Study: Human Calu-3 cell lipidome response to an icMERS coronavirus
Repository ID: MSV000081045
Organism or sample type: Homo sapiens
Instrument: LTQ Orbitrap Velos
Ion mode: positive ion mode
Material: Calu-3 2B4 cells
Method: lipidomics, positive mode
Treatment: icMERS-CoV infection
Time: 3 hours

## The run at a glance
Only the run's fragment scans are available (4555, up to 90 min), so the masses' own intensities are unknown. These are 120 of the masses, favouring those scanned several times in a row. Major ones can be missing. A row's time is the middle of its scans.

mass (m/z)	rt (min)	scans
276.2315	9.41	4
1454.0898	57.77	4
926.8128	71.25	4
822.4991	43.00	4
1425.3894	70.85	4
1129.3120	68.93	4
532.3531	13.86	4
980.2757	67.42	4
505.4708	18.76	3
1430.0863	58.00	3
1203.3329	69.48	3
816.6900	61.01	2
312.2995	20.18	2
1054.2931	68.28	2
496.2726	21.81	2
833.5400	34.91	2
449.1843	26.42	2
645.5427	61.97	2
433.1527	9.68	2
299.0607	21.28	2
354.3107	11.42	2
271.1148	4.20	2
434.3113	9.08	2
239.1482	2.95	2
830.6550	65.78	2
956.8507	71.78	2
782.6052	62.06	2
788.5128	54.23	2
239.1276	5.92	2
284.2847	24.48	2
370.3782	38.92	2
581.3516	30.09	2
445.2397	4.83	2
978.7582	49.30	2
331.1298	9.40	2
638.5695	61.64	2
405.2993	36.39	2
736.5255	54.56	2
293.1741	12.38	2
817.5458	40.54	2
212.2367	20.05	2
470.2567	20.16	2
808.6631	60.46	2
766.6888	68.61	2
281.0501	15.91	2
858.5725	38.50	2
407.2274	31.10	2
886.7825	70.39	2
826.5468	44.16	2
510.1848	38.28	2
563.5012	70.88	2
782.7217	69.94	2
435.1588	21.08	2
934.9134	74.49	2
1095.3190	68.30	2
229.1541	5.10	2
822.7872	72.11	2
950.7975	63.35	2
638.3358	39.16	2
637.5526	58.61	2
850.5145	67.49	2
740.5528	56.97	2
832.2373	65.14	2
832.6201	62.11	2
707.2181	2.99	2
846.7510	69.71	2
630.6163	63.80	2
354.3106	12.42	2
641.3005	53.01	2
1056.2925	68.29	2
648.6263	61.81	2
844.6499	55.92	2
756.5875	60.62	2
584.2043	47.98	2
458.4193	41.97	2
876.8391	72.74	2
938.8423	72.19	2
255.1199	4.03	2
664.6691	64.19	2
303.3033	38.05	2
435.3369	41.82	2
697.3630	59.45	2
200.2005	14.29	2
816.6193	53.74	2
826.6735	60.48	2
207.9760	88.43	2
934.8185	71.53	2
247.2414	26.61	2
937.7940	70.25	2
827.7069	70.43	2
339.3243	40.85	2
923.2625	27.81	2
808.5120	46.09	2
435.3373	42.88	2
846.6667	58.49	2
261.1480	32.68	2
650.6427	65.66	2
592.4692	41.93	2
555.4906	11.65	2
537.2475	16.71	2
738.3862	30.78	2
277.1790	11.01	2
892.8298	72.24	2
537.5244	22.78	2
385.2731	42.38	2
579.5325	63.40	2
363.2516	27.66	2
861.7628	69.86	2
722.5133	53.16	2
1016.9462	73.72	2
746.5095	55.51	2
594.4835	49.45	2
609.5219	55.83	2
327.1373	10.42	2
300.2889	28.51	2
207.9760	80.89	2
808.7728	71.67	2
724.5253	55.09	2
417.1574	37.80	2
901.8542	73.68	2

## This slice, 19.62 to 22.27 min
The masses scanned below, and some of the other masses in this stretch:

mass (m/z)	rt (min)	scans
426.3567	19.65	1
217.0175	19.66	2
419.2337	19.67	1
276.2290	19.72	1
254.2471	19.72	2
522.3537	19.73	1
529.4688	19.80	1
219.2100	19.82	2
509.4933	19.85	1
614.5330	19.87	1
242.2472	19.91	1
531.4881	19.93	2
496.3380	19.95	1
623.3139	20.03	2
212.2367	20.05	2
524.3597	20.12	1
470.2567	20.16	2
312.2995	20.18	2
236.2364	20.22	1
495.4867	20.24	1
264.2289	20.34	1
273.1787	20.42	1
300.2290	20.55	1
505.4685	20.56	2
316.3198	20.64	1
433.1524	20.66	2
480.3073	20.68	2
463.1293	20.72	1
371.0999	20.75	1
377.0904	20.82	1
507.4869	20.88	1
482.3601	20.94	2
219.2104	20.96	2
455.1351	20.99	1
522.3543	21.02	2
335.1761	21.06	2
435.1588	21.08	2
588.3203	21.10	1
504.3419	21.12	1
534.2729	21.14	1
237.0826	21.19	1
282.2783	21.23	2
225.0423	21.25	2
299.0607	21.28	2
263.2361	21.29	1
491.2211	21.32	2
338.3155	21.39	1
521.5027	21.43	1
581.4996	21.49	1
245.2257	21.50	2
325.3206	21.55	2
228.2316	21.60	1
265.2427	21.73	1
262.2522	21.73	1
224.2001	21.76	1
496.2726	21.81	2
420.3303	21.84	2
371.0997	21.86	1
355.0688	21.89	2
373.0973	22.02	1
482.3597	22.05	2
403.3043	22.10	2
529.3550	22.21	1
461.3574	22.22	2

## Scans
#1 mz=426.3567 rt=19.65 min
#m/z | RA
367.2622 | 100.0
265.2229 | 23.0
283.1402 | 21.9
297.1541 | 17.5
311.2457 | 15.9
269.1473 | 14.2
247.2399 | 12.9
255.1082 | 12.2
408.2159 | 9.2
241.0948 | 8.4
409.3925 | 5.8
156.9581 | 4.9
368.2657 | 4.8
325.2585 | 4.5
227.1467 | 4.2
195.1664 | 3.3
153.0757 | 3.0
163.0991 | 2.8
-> The ion is C25H48NO4+. A better scan would help confirm this.

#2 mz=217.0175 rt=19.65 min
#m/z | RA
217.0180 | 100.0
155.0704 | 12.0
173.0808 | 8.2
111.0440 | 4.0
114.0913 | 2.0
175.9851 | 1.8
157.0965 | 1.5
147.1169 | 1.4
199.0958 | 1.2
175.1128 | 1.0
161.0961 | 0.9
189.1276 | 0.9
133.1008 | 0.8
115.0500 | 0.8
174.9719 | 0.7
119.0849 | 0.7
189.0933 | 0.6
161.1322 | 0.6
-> Small ions: 111.0440 C6H7O2+.

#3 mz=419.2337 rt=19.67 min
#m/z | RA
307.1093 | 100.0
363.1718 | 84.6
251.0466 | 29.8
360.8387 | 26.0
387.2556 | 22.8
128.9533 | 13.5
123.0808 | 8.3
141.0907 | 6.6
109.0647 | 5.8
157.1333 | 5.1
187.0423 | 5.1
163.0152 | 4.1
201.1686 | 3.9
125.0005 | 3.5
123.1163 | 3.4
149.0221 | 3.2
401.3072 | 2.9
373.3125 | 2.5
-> C24H36O4P+; most likely C24H35O4P as [M+H]+. No structure assigned. Likely class: Organic phosphoric acids and derivatives.
Candidates for C24H35O4P [M+H]+, with the chance of each: CC(C)(C)c1ccc(OP(=O)(O)Oc2ccccc2C(C)(C)C)c(C(C)(C)C)c1, p=8% | CCCCOP(=O)(Oc1ccc(C(C)(C)C)cc1)Oc1ccc(C(C)(C)C)cc1 (in silico), p=3% | CC(C)(C)c1cc(C(C)(C)C)c(OP(=O)(O)Oc2ccccc2)c(C(C)(C)C)c1 (in silico), p=3% | none of these, p=86%
Peak assignments: 109.0647 C7H9O+ | 123.0808 C8H11O+ | 163.0152 C5H8O4P+ | 251.0466 C12H12O4P+ | 307.1093 C16H20O4P+ | 363.1718 C20H28O4P+ loss of C4H8

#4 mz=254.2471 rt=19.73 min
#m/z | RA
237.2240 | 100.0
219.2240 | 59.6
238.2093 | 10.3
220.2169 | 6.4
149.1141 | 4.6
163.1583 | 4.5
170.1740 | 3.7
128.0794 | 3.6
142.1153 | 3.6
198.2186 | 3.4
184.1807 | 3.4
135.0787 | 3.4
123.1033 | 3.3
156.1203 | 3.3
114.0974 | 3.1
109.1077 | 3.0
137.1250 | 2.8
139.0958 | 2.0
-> Best ion formula, uncertain: C16H32NO+.

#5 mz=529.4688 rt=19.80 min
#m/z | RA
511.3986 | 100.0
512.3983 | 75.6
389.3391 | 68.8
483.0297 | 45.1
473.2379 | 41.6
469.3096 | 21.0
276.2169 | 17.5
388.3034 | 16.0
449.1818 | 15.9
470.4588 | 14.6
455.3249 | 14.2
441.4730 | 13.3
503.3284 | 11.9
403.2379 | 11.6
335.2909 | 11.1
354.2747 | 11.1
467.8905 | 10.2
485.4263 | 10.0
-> Best ion formula, uncertain: C32H62N2NaO2+. Another ion of the same compound would help confirm this. Much of the strong signal is not assigned to this ion.

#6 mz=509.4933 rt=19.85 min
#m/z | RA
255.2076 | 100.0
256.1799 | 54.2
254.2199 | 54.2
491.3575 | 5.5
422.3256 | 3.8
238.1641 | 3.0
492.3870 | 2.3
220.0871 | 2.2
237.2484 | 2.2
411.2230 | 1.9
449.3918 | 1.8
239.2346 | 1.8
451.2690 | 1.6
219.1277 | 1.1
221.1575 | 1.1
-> Best ion formula, uncertain: C32H63N2O2+. The selected precursor is its M+2 isotope peak.

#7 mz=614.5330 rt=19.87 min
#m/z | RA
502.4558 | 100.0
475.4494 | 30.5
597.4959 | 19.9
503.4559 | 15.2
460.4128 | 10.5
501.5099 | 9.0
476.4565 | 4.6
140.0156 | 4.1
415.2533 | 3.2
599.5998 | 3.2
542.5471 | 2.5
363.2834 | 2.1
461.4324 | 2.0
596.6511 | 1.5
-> Reads as inorganic or metal-containing ion. A better scan would help confirm this.

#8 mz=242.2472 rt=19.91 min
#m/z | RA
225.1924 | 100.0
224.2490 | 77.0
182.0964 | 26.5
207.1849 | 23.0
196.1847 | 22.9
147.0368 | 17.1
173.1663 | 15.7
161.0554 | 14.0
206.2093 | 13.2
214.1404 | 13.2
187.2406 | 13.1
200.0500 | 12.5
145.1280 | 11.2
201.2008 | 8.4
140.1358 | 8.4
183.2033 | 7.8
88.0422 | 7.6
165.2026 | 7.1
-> Best ion formula, uncertain: C15H32NO+. A better scan would help confirm this. Much of the strong signal is not assigned to this ion.

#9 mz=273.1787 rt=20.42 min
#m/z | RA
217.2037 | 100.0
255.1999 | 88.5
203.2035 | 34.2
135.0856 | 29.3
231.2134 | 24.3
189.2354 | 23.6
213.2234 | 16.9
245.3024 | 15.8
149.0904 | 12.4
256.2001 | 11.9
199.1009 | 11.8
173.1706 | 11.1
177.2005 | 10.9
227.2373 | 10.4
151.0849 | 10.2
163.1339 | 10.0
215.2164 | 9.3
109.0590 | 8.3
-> Unassigned.

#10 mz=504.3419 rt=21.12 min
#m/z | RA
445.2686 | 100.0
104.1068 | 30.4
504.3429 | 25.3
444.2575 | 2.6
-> C24H52NNaO6P+; most likely C24H52NO6P as [M+Na]+. No structure assigned. Likely class: Glycerophospholipids.
Peak assignments: 104.1068 C5H14NO+ | 445.2686 C21H43NaO6P+ loss of C3H9N | 504.3429 precursor

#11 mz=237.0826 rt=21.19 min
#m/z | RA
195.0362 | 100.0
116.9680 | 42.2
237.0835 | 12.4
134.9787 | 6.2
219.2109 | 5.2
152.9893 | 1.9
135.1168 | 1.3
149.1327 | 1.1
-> Reads as inorganic or metal-containing ion.

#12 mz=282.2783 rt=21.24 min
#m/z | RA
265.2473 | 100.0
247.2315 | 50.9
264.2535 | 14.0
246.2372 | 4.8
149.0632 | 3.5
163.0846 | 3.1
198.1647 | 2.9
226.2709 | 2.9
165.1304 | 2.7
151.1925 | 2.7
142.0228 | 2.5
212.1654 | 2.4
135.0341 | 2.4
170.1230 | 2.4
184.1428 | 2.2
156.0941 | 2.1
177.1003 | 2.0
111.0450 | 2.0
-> Best ion formula, uncertain: C18H36NO+. Much of the strong signal is not assigned to this ion.

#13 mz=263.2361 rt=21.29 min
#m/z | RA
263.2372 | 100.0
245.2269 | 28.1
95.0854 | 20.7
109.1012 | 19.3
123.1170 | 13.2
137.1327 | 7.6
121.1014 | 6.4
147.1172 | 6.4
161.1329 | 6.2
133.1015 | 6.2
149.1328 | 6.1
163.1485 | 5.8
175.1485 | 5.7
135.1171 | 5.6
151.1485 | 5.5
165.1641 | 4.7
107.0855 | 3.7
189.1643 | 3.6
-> The ion is C18H31O+. Likely class: Fatty Acyls.
Peak assignments: 95.0854 C7H11+ | 107.0855 C8H11+ | 109.1012 C8H13+ | 121.1014 C9H13+ | 123.1170 C9H15+ | 133.1015 C10H13+ | 135.1171 C10H15+ | 137.1327 C10H17+ | 147.1172 C11H15+ | 149.1328 C11H17+ | 151.1485 C11H19+ | 161.1329 C12H17+ | 163.1485 C12H19+ | 165.1641 C12H21+ loss of C6H10O | 175.1485 C13H19+ loss of C5H12O | 189.1643 C14H21+ loss of C4H10O | 245.2269 C18H29+ loss of H2O | 263.2372 precursor

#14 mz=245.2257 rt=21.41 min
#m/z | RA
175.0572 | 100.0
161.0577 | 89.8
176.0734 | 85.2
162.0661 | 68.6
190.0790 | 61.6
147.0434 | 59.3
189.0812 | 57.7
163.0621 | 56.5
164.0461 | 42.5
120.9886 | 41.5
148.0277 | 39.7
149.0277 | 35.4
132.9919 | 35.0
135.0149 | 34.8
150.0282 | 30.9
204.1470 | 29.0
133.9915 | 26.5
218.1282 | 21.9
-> Best ion formula, uncertain: C18H29+. Another ion of the same compound would help confirm this. Much of the strong signal is not assigned to this ion.

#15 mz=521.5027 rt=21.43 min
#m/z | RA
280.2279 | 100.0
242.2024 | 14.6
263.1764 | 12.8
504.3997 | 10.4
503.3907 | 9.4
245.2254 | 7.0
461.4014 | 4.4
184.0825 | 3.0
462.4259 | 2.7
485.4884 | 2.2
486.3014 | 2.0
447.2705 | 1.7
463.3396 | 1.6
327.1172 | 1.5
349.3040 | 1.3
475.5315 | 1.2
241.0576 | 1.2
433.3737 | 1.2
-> Candidate ion formulas, none certain: C33H65N2O2+, score 0.40.

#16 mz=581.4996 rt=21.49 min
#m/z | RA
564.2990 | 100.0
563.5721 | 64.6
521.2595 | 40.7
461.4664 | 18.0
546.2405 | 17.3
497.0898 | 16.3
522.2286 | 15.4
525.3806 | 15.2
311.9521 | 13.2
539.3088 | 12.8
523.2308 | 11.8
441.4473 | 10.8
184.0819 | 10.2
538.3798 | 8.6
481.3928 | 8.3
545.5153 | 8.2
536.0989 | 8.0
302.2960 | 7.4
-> Best ion formula, uncertain: C36H66N2NaO2+. Another ion of the same compound would help confirm this. Much of the strong signal is not assigned to this ion.

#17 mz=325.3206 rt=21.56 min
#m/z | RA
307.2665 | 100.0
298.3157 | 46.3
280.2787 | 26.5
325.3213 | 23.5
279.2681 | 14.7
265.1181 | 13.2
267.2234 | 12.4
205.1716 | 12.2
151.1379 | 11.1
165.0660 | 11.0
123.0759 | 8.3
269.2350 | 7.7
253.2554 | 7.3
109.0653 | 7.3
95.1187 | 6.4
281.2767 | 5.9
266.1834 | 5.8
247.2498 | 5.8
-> Best ion formula, uncertain: C20H41N2O+. A better scan would help confirm this. Much of the strong signal is not assigned to this ion.

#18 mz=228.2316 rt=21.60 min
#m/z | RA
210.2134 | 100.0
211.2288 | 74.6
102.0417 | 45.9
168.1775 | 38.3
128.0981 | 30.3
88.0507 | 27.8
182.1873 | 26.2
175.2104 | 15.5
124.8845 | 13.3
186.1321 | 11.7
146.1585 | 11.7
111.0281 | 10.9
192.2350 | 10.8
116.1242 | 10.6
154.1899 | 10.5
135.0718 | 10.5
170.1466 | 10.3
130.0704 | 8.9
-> Best ion formula, uncertain: C14H30NO+. Much of the strong signal is not assigned to this ion.

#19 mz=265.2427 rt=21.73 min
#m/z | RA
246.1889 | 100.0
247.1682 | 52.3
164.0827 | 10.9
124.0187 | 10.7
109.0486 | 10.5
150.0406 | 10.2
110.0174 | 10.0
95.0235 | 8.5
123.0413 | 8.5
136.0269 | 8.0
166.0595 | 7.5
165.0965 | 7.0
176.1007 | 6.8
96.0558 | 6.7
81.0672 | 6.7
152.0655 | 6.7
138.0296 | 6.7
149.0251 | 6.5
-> No confident match or formula.

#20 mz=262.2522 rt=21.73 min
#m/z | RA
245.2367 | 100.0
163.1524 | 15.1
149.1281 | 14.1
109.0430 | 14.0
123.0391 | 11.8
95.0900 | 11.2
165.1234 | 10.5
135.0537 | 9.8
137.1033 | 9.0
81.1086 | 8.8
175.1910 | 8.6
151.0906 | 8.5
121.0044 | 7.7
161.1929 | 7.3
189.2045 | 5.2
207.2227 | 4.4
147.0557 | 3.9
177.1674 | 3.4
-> The ion is C18H32N+. A better scan would help confirm this. Much of the strong signal is not assigned to this ion.

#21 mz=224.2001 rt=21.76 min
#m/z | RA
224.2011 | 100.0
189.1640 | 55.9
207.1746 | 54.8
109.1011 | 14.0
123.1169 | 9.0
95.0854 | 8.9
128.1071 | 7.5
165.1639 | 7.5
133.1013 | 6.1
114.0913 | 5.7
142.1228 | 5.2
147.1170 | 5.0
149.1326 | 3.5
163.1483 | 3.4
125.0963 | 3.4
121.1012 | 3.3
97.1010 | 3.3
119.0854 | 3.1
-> Tentatively the lipid FA 14:2 amide (C14H25NO, [M+H]+).
Peak assignments: 95.0854 C7H11+ | 97.1010 C7H13+ | 109.1011 C8H13+ | 114.0913 C6H12NO+ | 119.0854 C9H11+ | 121.1012 C9H13+ | 123.1169 C9H15+ | 125.0963 C8H13O+ loss of C6H13N | 128.1071 C7H14NO+ loss of C7H12 | 142.1228 C8H16NO+ loss of C6H10 | 147.1170 C11H15+ | 149.1326 C11H17+ loss of C3H9NO | 163.1483 C12H19+ loss of C2H7NO | 165.1639 C12H21+ loss of C2H5NO | 189.1640 C14H21+ loss of H2O + NH3 | 207.1746 C14H23O+ loss of NH3 | 224.2011 precursor

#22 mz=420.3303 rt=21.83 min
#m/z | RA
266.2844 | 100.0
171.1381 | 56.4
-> Best ion formula, uncertain: C22H46NO6+.
Peak assignments: 171.1381 C10H19O2+ | 266.2844 C18H36N+

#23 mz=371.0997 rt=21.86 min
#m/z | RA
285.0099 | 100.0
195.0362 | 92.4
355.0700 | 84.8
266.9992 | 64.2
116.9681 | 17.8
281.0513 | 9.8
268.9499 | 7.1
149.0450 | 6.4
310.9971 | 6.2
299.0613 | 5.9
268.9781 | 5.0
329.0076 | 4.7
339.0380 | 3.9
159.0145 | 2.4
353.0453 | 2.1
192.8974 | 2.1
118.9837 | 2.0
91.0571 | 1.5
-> Reads as siloxane background ion.

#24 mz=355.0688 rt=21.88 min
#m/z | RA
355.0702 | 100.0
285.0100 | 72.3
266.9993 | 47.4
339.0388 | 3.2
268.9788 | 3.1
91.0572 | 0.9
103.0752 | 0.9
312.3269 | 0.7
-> Reads as siloxane background ion.

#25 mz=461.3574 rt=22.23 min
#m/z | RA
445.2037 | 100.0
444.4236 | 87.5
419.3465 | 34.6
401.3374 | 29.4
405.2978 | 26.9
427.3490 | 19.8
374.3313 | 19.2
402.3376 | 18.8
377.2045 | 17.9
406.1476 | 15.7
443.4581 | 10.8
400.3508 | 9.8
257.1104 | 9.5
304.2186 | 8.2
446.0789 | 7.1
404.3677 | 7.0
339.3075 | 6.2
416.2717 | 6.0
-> Neutral losses: C4H8 to 405.2978, C2H4O2 to 401.3374.

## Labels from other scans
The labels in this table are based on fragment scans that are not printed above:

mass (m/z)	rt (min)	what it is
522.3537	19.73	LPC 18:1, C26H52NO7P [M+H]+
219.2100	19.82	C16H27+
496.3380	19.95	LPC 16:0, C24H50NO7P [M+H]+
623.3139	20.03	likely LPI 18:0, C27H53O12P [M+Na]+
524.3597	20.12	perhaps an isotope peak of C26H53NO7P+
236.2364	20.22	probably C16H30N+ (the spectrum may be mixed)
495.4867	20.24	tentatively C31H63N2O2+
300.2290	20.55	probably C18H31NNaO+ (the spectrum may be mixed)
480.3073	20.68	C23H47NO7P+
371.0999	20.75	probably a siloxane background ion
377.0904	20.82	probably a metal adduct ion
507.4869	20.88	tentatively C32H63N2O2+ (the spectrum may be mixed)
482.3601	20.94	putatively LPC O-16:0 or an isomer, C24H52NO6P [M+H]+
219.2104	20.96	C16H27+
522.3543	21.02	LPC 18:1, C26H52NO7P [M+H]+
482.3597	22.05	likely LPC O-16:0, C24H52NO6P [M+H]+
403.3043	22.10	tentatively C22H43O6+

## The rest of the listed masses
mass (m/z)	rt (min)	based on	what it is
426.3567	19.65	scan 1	probably C25H48NO4+
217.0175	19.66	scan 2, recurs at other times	unlabelled (perhaps background, or a peak's tail)
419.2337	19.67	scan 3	probably C24H35O4P [M+H]+
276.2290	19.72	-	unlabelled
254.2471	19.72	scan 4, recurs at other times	tentatively C16H32NO+ (perhaps background, or a peak's tail)
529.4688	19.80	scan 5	tentatively C32H62N2NaO2+ (the spectrum may be mixed)
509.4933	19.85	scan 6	perhaps an isotope peak of C32H63N2O2+
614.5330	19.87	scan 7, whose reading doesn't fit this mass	unlabelled
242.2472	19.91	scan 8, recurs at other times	tentatively C15H32NO+ (the spectrum may be mixed) (perhaps background, or a peak's tail)
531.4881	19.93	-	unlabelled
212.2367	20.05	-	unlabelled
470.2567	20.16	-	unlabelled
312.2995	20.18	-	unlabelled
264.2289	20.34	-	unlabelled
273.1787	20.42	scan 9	unlabelled
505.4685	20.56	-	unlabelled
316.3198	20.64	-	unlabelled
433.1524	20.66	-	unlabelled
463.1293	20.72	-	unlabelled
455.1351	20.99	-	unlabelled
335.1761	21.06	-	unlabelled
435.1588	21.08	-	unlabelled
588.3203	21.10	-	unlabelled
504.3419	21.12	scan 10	probably C24H52NO6P [M+Na]+
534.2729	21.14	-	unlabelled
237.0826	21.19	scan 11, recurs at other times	probably an inorganic or metal-containing ion (perhaps background, or a peak's tail)
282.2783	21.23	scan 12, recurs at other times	tentatively C18H36NO+ (the spectrum may be mixed) (perhaps background, or a peak's tail)
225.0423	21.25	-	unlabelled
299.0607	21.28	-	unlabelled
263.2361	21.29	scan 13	C18H31O+
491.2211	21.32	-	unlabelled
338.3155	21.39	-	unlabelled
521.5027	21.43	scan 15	unlabelled
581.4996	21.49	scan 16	tentatively C36H66N2NaO2+ (the spectrum may be mixed)
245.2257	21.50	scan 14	tentatively C18H29+ (the spectrum may be mixed)
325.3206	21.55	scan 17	tentatively C20H41N2O+ (the spectrum may be mixed)
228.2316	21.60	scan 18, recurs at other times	tentatively C14H30NO+ (the spectrum may be mixed) (perhaps background, or a peak's tail)
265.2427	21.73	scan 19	unlabelled
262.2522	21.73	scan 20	probably C18H32N+ (the spectrum may be mixed)
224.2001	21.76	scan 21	tentatively FA 14:2 amide, C14H25NO [M+H]+
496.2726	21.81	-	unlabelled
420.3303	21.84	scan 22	tentatively C22H46NO6+
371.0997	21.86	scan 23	probably a siloxane background ion
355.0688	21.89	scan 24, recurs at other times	probably a siloxane background ion (perhaps background, or a peak's tail)
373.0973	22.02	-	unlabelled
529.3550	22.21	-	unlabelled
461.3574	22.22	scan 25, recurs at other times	unlabelled (perhaps background, or a peak's tail)